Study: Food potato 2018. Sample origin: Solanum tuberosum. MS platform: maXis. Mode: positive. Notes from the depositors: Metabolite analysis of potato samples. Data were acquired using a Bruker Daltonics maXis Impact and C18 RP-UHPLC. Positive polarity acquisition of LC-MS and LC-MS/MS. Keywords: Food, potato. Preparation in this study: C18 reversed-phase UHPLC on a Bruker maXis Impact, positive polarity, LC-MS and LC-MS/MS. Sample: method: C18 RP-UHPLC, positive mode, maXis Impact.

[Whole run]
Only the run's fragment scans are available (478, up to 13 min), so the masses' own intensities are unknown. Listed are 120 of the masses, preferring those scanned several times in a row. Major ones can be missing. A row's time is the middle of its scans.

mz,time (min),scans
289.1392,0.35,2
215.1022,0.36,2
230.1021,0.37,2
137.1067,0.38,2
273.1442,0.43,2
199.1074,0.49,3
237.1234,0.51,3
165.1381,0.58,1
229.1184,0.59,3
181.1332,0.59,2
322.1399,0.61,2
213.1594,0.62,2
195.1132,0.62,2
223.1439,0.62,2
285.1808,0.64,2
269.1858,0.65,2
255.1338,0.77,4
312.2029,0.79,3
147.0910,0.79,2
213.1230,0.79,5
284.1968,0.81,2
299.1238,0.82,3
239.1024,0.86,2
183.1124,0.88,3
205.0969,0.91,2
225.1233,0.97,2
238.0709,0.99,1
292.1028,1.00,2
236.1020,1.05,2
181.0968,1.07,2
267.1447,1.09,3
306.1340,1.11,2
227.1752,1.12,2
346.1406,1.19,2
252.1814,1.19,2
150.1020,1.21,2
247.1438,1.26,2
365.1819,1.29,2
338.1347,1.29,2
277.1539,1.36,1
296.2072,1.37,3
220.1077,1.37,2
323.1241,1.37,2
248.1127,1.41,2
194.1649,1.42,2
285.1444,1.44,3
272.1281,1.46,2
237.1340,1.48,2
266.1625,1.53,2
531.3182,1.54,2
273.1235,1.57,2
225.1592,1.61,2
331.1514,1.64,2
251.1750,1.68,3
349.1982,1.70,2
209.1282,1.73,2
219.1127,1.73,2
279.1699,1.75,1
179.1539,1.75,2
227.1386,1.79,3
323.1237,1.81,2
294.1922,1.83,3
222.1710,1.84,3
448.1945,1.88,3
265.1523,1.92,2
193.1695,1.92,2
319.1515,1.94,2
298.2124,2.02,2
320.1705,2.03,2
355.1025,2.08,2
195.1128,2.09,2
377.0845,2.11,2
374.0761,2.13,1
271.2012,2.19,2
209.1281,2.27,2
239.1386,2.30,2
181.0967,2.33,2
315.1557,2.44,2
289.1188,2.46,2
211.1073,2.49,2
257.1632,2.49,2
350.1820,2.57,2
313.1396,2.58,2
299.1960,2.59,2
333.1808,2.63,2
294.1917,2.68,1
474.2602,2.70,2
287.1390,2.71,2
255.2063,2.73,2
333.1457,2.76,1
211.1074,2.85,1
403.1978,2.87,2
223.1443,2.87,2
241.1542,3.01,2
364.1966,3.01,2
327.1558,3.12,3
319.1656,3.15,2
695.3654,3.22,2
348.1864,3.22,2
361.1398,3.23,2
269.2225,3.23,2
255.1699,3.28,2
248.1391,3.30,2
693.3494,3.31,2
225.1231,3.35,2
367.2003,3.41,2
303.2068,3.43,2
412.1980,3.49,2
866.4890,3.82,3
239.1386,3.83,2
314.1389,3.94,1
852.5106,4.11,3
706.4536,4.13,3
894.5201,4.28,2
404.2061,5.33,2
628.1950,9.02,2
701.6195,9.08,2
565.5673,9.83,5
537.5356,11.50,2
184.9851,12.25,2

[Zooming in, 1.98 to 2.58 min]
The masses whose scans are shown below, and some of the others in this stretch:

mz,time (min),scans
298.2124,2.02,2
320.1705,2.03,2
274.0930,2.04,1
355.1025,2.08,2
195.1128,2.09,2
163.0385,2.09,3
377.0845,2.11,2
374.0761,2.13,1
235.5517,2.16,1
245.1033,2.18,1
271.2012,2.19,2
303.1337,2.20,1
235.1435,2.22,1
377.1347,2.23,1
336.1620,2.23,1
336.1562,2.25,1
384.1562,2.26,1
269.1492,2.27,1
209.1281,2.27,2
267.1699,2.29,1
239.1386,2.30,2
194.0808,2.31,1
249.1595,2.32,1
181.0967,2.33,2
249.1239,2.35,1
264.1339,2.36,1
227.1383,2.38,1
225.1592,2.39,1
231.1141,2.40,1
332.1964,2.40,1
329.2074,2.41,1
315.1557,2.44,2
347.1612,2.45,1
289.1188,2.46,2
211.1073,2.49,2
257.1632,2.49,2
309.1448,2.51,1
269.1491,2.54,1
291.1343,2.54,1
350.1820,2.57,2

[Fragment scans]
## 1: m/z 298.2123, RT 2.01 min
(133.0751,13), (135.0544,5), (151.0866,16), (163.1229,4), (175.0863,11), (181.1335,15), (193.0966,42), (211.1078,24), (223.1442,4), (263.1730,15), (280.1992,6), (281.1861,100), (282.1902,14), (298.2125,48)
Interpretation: The ion is C15H28N3O3+. Estimated probability 0.99.
Peak formulas, by exact mass: 133.0751 C8H9N2+; 135.0544 C7H7N2O+; 151.0866 C8H11N2O+; 163.1229 C10H15N2+; 181.1335 C10H17N2O+; 211.1078 C10H15N2O3+ (C5H13N lost); 223.1442 C12H19N2O2+ (C3H9NO lost); 263.1730 C15H23N2O2+ (H2O + NH3 lost); 280.1992 C15H26N3O2+ (H2O lost); 281.1861 C15H25N2O3+ (NH3 lost); 298.2125 precursor

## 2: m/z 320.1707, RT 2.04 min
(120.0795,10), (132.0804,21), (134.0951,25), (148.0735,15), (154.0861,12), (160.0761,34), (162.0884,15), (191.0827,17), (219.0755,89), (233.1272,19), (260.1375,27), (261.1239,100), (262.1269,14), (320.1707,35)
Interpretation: Ion C15H22N5O3+, likely [M+H]+ of C15H21N5O3; structure open. Estimated probability 0.81.
Ranked candidates for C15H21N5O3 [M+H]+: N=C(N)NCCCC1NC(=O)C(Cc2ccc(O)cc2)NC1=O: 0.37; something else: 0.63
Peak formulas, by exact mass: 120.0795 C8H10N+; 132.0804 C9H10N+; 134.0951 C9H12N+; 154.0861 C8H12NO2+; 160.0761 C10H10NO+; 162.0884 C5H12N3O3+; 191.0827 C10H11N2O2+; 219.0755 C11H11N2O3+; 233.1272 C13H17N2O2+ (C2H5N3O lost); 260.1375 C14H18N3O2+ (CH4N2O lost); 261.1239 C14H17N2O3+ (CH5N3 lost); 320.1707 precursor

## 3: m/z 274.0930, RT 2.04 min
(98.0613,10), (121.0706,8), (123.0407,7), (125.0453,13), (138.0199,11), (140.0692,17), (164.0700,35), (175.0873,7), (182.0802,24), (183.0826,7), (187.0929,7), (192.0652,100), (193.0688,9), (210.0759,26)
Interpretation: Tentative composition C11H16NO7+. This scan alone may not settle the call. Estimated probability 0.72.
Peak formulas, by exact mass: 98.0613 C5H8NO+; 125.0453 C3H9O5+; 140.0692 C7H10NO2+; 164.0700 C9H10NO2+; 182.0802 C9H12NO3+ (C2H4O4 lost); 192.0652 C10H10NO3+; 210.0759 C10H12NO4+ (CH2O2 + H2O lost)

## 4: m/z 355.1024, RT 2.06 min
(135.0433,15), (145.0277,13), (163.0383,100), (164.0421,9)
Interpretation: Neutral formula C16H18O9 ([M+H]+); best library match Chlorogenic Acid, SMILES O=C(C=Cc1ccc(O)c(O)c1)OC1CC(O)(C(=O)O)CC(O)C1O. Ambiguous: Cryptochlorogenic acid (O=C(C=Cc1ccc(O)c(O)c1)OC1C(O)CC(O)(C(=O)O)CC1O) fits too.
Peak formulas, by exact mass: 135.0433 C8H7O2+; 145.0277 C9H5O2+; 163.0383 C9H7O3+

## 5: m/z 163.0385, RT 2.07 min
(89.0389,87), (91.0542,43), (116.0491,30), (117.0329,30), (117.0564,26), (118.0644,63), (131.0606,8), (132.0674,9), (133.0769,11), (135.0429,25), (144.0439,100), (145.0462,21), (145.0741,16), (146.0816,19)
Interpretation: The ion is C9H7O3+. Some main peaks are unassigned, so the spectrum may be mixed.

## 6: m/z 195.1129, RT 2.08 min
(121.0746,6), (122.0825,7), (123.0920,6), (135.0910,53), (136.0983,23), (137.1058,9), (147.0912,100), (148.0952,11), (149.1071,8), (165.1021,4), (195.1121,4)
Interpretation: Ion C10H15N2O2+, likely [M+H]+ of C10H14N2O2; structure open. Estimated probability 0.71.
Peak formulas, by exact mass: 121.0746 C7H9N2+ (C3H6O2 lost); 123.0920 C7H11N2+ (C3H4O2 lost); 137.1058 C8H13N2+ (C2H2O2 lost); 165.1021 C9H13N2O+ (CH2O lost); 195.1121 precursor

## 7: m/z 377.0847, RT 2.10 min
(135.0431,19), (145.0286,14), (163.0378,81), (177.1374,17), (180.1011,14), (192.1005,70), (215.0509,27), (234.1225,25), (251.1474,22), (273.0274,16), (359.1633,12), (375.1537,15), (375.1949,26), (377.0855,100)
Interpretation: Elutes with scan 4, and the two masses fit one molecule, C16H18O9, as [M+H]+ there and [M+Na]+ here. So this ion is probably C16H18NaO9+.

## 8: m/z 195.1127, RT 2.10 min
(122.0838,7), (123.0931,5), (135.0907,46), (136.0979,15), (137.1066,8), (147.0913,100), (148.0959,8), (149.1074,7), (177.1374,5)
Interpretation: Ion C10H15N2O2+, likely [M+H]+ of C10H14N2O2; structure open. Estimated probability 0.71.
Peak formulas, by exact mass: 137.1066 C8H13N2+ (C2H2O2 lost)

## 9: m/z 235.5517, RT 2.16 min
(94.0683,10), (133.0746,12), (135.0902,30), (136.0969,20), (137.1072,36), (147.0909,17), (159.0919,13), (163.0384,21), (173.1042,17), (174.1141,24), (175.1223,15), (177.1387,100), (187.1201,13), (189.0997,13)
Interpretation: No formula scored well. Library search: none.

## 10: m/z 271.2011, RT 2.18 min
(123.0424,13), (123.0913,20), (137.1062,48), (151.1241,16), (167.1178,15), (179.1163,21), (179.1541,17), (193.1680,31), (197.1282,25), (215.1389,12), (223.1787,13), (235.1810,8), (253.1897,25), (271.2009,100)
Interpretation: Ion C14H27N2O3+, likely [M+H]+ of C14H26N2O3; structure open. Estimated probability 0.85.
Peak formulas, by exact mass: 123.0424 C7H7O2+; 123.0913 C7H11N2+; 137.1062 C8H13N2+; 167.1178 C9H15N2O+; 179.1541 C11H19N2+ (C3H8O3 lost); 193.1680 C12H21N2+ (C2H6O3 lost); 197.1282 C10H17N2O2+ (C4H10O lost); 215.1389 C10H19N2O3+ (C4H8 lost); 223.1787 C13H23N2O+ (CH4O2 lost); 235.1810 C14H23N2O+ (2 H2O lost); 253.1897 C14H25N2O2+ (H2O lost); 271.2009 precursor

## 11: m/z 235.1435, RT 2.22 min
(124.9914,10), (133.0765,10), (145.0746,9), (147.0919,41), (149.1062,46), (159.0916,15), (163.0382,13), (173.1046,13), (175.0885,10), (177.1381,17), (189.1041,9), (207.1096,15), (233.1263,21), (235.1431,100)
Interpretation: Tentative composition C13H19N2O2+. Estimated probability 0.84.
Peak formulas, by exact mass: 133.0765 C8H9N2+; 145.0746 C9H9N2+ (C4H10O2 lost); 159.0916 C10H11N2+ (C3H8O2 lost); 177.1381 C11H17N2+ (C2H2O2 lost); 235.1431 precursor

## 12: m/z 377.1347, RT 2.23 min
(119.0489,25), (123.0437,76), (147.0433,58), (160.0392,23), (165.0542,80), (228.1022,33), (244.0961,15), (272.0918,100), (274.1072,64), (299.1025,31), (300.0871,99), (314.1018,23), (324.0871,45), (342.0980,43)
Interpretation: Tentative composition C18H21N2O7+. Estimated probability 0.82.
Peak formulas, by exact mass: 119.0489 C8H7O+; 123.0437 C7H7O2+; 147.0433 C9H7O2+; 160.0392 C9H6NO2+; 165.0542 C9H9O3+; 228.1022 C14H14NO2+; 244.0961 C14H14NO3+; 272.0918 C15H14NO4+; 274.1072 C15H16NO4+; 299.1025 C16H15N2O4+ (C2H6O3 lost); 300.0871 C16H14NO5+ (C2H7NO2 lost); 314.1018 C17H16NO5+ (CH5NO2 lost); 324.0871 C18H14NO5+ (2 H2O + NH3 lost); 342.0980 C18H16NO6+ (H2O + NH3 lost)

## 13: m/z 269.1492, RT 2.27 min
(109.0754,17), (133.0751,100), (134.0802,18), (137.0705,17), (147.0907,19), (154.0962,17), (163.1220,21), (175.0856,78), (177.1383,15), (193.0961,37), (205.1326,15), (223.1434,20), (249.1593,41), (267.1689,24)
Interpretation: Ion C13H21N2O4+, likely [M+H]+ of C13H20N2O4; structure open. Estimated probability 0.84.
Peak formulas, by exact mass: 109.0754 C6H9N2+; 133.0751 C8H9N2+; 137.0705 C7H9N2O+; 163.1220 C10H15N2+; 175.0856 C10H11N2O+; 177.1383 C11H17N2+ (C2H4O4 lost); 193.0961 C10H13N2O2+ (C3H8O2 lost); 205.1326 C12H17N2O+ (CH2O2 + H2O lost); 223.1434 C12H19N2O2+ (CH2O2 lost)

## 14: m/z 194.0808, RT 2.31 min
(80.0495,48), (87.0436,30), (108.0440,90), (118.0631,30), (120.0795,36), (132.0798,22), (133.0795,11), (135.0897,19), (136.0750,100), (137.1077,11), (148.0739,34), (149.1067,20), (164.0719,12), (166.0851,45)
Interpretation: The ion is C10H12NO3+. Estimated probability 0.99.
Peak formulas, by exact mass: 80.0495 C5H6N+; 87.0436 C4H7O2+; 108.0440 C6H6NO+ (C4H6O2 lost); 120.0795 C8H10N+ (C2H2O3 lost); 132.0798 C9H10N+ (CH2O3 lost); 136.0750 C8H10NO+ (C2H2O2 lost); 148.0739 C9H10NO+ (CH2O2 lost); 166.0851 C9H12NO2+ (CO lost)

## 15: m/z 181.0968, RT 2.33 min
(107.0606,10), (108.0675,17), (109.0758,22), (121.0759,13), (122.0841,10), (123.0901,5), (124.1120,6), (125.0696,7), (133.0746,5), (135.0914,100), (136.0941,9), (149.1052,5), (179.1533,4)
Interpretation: The ion is C9H13N2O2+. Estimated probability 1.00.
Peak formulas, by exact mass: 107.0606 C6H7N2+ (C3H6O2 lost); 109.0758 C6H9N2+ (C3H4O2 lost); 121.0759 C7H9N2+ (C2H4O2 lost); 123.0901 C7H11N2+ (C2H2O2 lost); 125.0696 C6H9N2O+ (C3H4O lost); 133.0746 C8H9N2+ (CH4O2 lost)

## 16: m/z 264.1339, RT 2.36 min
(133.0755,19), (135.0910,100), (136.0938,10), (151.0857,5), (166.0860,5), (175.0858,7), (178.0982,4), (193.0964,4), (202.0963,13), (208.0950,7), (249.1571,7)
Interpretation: Formula candidates: C13H18N3O3+ 0.33. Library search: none.

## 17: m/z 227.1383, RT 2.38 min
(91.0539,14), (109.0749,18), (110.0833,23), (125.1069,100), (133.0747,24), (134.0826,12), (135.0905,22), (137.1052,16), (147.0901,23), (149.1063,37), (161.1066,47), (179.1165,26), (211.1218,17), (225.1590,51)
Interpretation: Tentative composition C11H19N2O3+. This ion alone may not settle the call. Estimated probability 0.83.
Peak formulas, by exact mass: 91.0539 C7H7+; 109.0749 C6H9N2+; 125.1069 C7H13N2+; 133.0747 C8H9N2+; 161.1066 C10H13N2+; 179.1165 C10H15N2O+ (CH4O2 lost)

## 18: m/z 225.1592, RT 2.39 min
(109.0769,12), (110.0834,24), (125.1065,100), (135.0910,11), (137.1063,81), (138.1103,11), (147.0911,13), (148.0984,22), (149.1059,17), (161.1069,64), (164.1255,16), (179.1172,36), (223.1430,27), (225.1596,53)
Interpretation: Level 4: C12H21N2O2+.
Peak formulas, by exact mass: 109.0769 C6H9N2+; 125.1065 C7H13N2+; 137.1063 C8H13N2+ (C4H8O2 lost); 161.1069 C10H13N2+; 179.1172 C10H15N2O+ (C2H6O lost); 225.1596 precursor

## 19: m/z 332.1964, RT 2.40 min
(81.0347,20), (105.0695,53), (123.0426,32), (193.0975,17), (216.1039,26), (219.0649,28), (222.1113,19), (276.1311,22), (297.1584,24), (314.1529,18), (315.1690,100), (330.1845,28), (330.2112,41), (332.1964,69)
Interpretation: The ion is C18H26N3O3+. This scan alone may not settle the call. Estimated probability 0.92.
Peak formulas, by exact mass: 81.0347 C5H5O+; 105.0695 C8H9+; 123.0426 C7H7O2+; 193.0975 C10H13N2O2+; 222.1113 C12H16NO3+; 276.1311 C14H18N3O3+ (C4H8 lost); 297.1584 C18H21N2O2+ (H2O + NH3 lost); 315.1690 C18H23N2O3+ (NH3 lost); 332.1964 precursor

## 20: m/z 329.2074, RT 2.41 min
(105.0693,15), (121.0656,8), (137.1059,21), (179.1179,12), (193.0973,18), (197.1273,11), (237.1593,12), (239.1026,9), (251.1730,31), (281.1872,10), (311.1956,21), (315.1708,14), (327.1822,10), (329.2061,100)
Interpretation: Ion C16H29N2O5+, likely [M+H]+ of C16H28N2O5; structure open. This scan alone may not settle the call. Estimated probability 0.71.
Peak formulas, by exact mass: 105.0693 C8H9+; 121.0656 C8H9O+; 137.1059 C8H13N2+; 179.1179 C10H15N2O+; 197.1273 C10H17N2O2+; 237.1593 C13H21N2O2+ (C3H8O3 lost); 251.1730 C14H23N2O2+ (C2H6O3 lost); 281.1872 C15H25N2O3+ (CH4O2 lost); 311.1956 C16H27N2O4+ (H2O lost); 329.2061 precursor

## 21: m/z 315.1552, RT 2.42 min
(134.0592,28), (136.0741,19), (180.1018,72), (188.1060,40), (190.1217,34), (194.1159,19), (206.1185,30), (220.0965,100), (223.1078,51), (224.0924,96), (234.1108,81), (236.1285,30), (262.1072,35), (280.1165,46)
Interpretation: Neutral losses: H2O + NH3 to 280.1165, C3H9NO2 to 224.0924. Formula candidates: C14H23N2O6+ 0.30. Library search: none.

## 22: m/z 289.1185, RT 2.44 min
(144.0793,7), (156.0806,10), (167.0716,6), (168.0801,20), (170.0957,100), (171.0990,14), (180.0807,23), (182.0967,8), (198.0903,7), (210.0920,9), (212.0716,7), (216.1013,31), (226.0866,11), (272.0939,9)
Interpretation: Ion C15H17N2O4+, likely [M+H]+ of C15H16N2O4; structure open. Estimated probability 0.98.
Ranked candidates for C15H16N2O4 [M+H]+: O=C(O)CCC1NC(C(=O)O)Cc2c1[nH]c1ccccc21: 0.49; O=C(O)CCC1(C(=O)O)NCCc2c1[nH]c1ccccc21: 0.09; something else: 0.42
Peak formulas, by exact mass: 144.0793 C10H10N+; 156.0806 C11H10N+; 168.0801 C12H10N+; 170.0957 C12H12N+; 180.0807 C13H10N+; 182.0967 C13H12N+; 198.0903 C13H12NO+ (C2H5NO3 lost); 210.0920 C14H12NO+ (CH5NO3 lost); 212.0716 C13H10NO2+ (C2H7NO2 lost); 216.1013 C13H14NO2+ (C2H3NO2 lost); 226.0866 C14H12NO2+ (CH5NO2 lost)

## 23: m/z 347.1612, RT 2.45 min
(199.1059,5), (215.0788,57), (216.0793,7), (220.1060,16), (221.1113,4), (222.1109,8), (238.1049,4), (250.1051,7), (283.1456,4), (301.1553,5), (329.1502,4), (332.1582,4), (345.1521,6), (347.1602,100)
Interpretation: Tentative composition C18H23N2O5+. Estimated probability 0.60.
Peak formulas, by exact mass: 199.1059 C9H15N2O3+; 222.1109 C12H16NO3+; 238.1049 C12H16NO4+; 250.1051 C13H16NO4+ (C5H7NO lost); 283.1456 C17H19N2O2+ (CH2O2 + H2O lost); 301.1553 C17H21N2O3+ (CH2O2 lost); 329.1502 C18H21N2O4+ (H2O lost); 347.1602 precursor

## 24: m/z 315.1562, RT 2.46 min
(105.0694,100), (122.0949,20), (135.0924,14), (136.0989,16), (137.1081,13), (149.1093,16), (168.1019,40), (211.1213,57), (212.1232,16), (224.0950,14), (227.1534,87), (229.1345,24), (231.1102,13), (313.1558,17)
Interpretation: Low-mass fragments fit 137.1081 C8H13N2+. No formula scored well. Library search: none.

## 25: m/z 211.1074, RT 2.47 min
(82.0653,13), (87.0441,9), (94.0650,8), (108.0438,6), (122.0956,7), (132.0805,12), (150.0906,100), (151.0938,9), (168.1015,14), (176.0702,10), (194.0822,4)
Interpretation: The ion is C10H15N2O3+. Estimated probability 1.00.
Peak formulas, by exact mass: 82.0653 C5H8N+; 87.0441 C4H7O2+; 94.0650 C6H8N+; 108.0438 C6H6NO+; 122.0956 C8H12N+ (C2H3NO3 lost); 132.0805 C9H10N+ (CH5NO3 lost); 150.0906 C9H12NO+ (CH3NO2 lost); 168.1015 C9H14NO2+ (HNCO lost); 176.0702 C10H10NO2+ (H2O + NH3 lost); 194.0822 C10H12NO3+ (NH3 lost)

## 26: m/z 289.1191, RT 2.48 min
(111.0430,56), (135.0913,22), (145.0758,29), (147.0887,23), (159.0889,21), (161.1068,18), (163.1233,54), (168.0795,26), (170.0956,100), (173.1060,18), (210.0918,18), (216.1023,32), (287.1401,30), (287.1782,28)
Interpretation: Ion C15H17N2O4+, likely [M+H]+ of C15H16N2O4; structure open. This scan alone may not settle the call. Estimated probability 0.92.
Ranked candidates for C15H16N2O4 [M+H]+: O=C(O)CCC1NC(C(=O)O)Cc2c1[nH]c1ccccc21: 0.44; O=C(O)CCC1(C(=O)O)NCCc2c1[nH]c1ccccc21: 0.08; something else: 0.48
Peak formulas, by exact mass: 111.0430 C6H7O2+; 145.0758 C9H9N2+; 161.1068 C10H13N2+; 168.0795 C12H10N+; 170.0956 C12H12N+; 173.1060 C11H13N2+; 210.0918 C14H12NO+ (CH5NO3 lost); 216.1023 C13H14NO2+ (C2H3NO2 lost)

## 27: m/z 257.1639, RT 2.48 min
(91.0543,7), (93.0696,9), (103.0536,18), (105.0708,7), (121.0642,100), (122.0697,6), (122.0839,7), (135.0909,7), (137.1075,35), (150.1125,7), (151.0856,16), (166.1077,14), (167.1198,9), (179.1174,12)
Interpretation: Neutral losses: C6H6 to 179.1174. Formula candidates: C16H21N2O+ 0.52. If right, neutral C16H20N2O, [M+H]+. If C16H21N2O+: fragment formulas: 179.1174 C10H15N2O+, 151.0856 C8H11N2O+, 137.1075 C8H13N2+, 121.0642 C8H9O+, 105.0708 C8H9+, 103.0536 C8H7+, 93.0696 C7H9+, 91.0543 C7H7+. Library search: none. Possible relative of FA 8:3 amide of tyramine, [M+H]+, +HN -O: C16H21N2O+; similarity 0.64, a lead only.

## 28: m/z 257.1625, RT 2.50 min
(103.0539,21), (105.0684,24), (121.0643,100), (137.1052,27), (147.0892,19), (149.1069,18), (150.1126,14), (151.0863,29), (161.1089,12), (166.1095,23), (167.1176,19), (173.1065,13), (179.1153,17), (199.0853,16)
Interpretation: Tentative composition C16H21N2O+. This scan alone may not settle the call. Estimated probability 0.84.
Peak formulas, by exact mass: 103.0539 C8H7+; 105.0684 C8H9+; 121.0643 C8H9O+; 151.0863 C8H11N2O+; 167.1176 C9H15N2O+ (C7H6 lost); 173.1065 C11H13N2+ (C5H8O lost); 199.0853 C12H11N2O+ (C4H10 lost)

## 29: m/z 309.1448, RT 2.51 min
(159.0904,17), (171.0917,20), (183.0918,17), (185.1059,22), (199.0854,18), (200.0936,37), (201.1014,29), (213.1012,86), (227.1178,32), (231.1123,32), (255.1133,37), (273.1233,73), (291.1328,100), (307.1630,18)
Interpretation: Neutral losses: H2O to 291.1328, 2 H2O to 273.1233, 3 H2O to 255.1133. Formula candidates: C15H21N2O5+ 0.70. If right, neutral C15H20N2O5, [M+H]+. If C15H21N2O5+: assigned product ions: 291.1328 C15H19N2O4+, 273.1233 C15H17N2O3+, 255.1133 C15H15N2O2+, 231.1123 C13H15N2O2+, 227.1178 C14H15N2O+, 213.1012 C13H13N2O+, 201.1014 C12H13N2O+, 199.0854 C12H11N2O+, 185.1059 C12H13N2+, 183.0918 C12H11N2+, 171.0917 C11H11N2+, 159.0904 C10H11N2+. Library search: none.

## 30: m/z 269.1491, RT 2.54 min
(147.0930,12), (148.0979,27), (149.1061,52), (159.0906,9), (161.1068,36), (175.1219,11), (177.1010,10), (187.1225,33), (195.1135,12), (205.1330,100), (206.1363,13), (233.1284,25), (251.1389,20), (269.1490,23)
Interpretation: Ion C13H21N2O4+, likely [M+H]+ of C13H20N2O4; structure open. Estimated probability 0.97.
Peak formulas, by exact mass: 148.0979 C6H14NO3+; 159.0906 C10H11N2+; 161.1068 C10H13N2+; 175.1219 C11H15N2+ (C2H6O4 lost); 177.1010 C10H13N2O+ (C3H8O3 lost); 187.1225 C12H15N2+; 195.1135 C10H15N2O2+ (C3H6O2 lost); 205.1330 C12H17N2O+ (CH2O2 + H2O lost); 233.1284 C13H17N2O2+ (2 H2O lost); 251.1389 C13H19N2O3+ (H2O lost); 269.1490 precursor

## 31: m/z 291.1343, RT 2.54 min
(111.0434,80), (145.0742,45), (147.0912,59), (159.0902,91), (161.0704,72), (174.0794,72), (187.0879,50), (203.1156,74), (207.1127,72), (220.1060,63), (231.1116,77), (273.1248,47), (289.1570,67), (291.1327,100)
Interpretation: Ion C15H19N2O4+, likely [M+H]+ of C15H18N2O4; structure open. Estimated probability 0.84.
Ranked candidates for C15H18N2O4 [M+H]+: COc1cc(N2CCC23COC3)c(C2CC2)nc1C(=O)O: 0.10; something else: 0.90
Peak formulas, by exact mass: 111.0434 C6H7O2+; 145.0742 C9H9N2+; 159.0902 C10H11N2+; 161.0704 C9H9N2O+; 203.1156 C12H15N2O+ (C3H4O3 lost); 207.1127 C11H15N2O2+ (C4H4O2 lost); 231.1116 C13H15N2O2+ (C2H4O2 lost); 273.1248 C15H17N2O3+ (H2O lost); 291.1327 precursor

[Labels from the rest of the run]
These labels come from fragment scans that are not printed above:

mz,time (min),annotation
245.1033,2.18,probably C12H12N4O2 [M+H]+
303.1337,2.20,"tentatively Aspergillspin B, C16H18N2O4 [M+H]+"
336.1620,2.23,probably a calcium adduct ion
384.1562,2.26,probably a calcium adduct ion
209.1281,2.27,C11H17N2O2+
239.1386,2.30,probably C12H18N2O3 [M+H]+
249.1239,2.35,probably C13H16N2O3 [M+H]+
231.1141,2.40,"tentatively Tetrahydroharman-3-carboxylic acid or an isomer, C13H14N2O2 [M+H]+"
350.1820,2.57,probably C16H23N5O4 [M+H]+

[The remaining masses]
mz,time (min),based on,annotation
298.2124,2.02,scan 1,C15H28N3O3+
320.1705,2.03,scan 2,probably C15H21N5O3 [M+H]+
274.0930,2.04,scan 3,tentatively C11H16NO7+
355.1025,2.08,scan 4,"putatively Chlorogenic Acid or an isomer, C16H18O9 [M+H]+"
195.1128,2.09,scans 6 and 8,probably C10H14N2O2 [M+H]+
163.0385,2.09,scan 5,probably C9H7O3+ (the spectrum may be mixed)
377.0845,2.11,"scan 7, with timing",probably [M+Na]+ of the molecule that gives 355.1025 (putatively Chlorogenic Acid or an isomer)
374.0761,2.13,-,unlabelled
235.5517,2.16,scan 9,unlabelled
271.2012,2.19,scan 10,probably C14H26N2O3 [M+H]+
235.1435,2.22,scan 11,tentatively C13H19N2O2+
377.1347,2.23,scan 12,tentatively C18H21N2O7+
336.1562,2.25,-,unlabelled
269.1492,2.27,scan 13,probably C13H20N2O4 [M+H]+
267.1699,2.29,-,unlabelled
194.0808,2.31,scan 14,C10H12NO3+
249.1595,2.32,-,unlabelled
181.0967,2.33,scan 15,C9H13N2O2+
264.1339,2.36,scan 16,unlabelled
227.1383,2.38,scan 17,tentatively C11H19N2O3+
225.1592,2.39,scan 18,C12H21N2O2+
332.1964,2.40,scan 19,probably C18H26N3O3+
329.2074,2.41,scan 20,probably C16H28N2O5 [M+H]+
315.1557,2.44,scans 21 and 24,unlabelled
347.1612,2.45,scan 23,tentatively C18H23N2O5+
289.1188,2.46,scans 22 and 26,probably C15H16N2O4 [M+H]+
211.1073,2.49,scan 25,C10H15N2O3+
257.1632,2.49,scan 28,tentatively C16H21N2O+
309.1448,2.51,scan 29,unlabelled
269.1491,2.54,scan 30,probably C13H20N2O4 [M+H]+
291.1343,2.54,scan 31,probably C15H18N2O4 [M+H]+

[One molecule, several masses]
- At 2.08 min, 2 masses probably come from one molecule, putatively Chlorogenic Acid or an isomer (C16H18O9): 355.1025 [M+H]+ and 377.0845 [M+Na]+.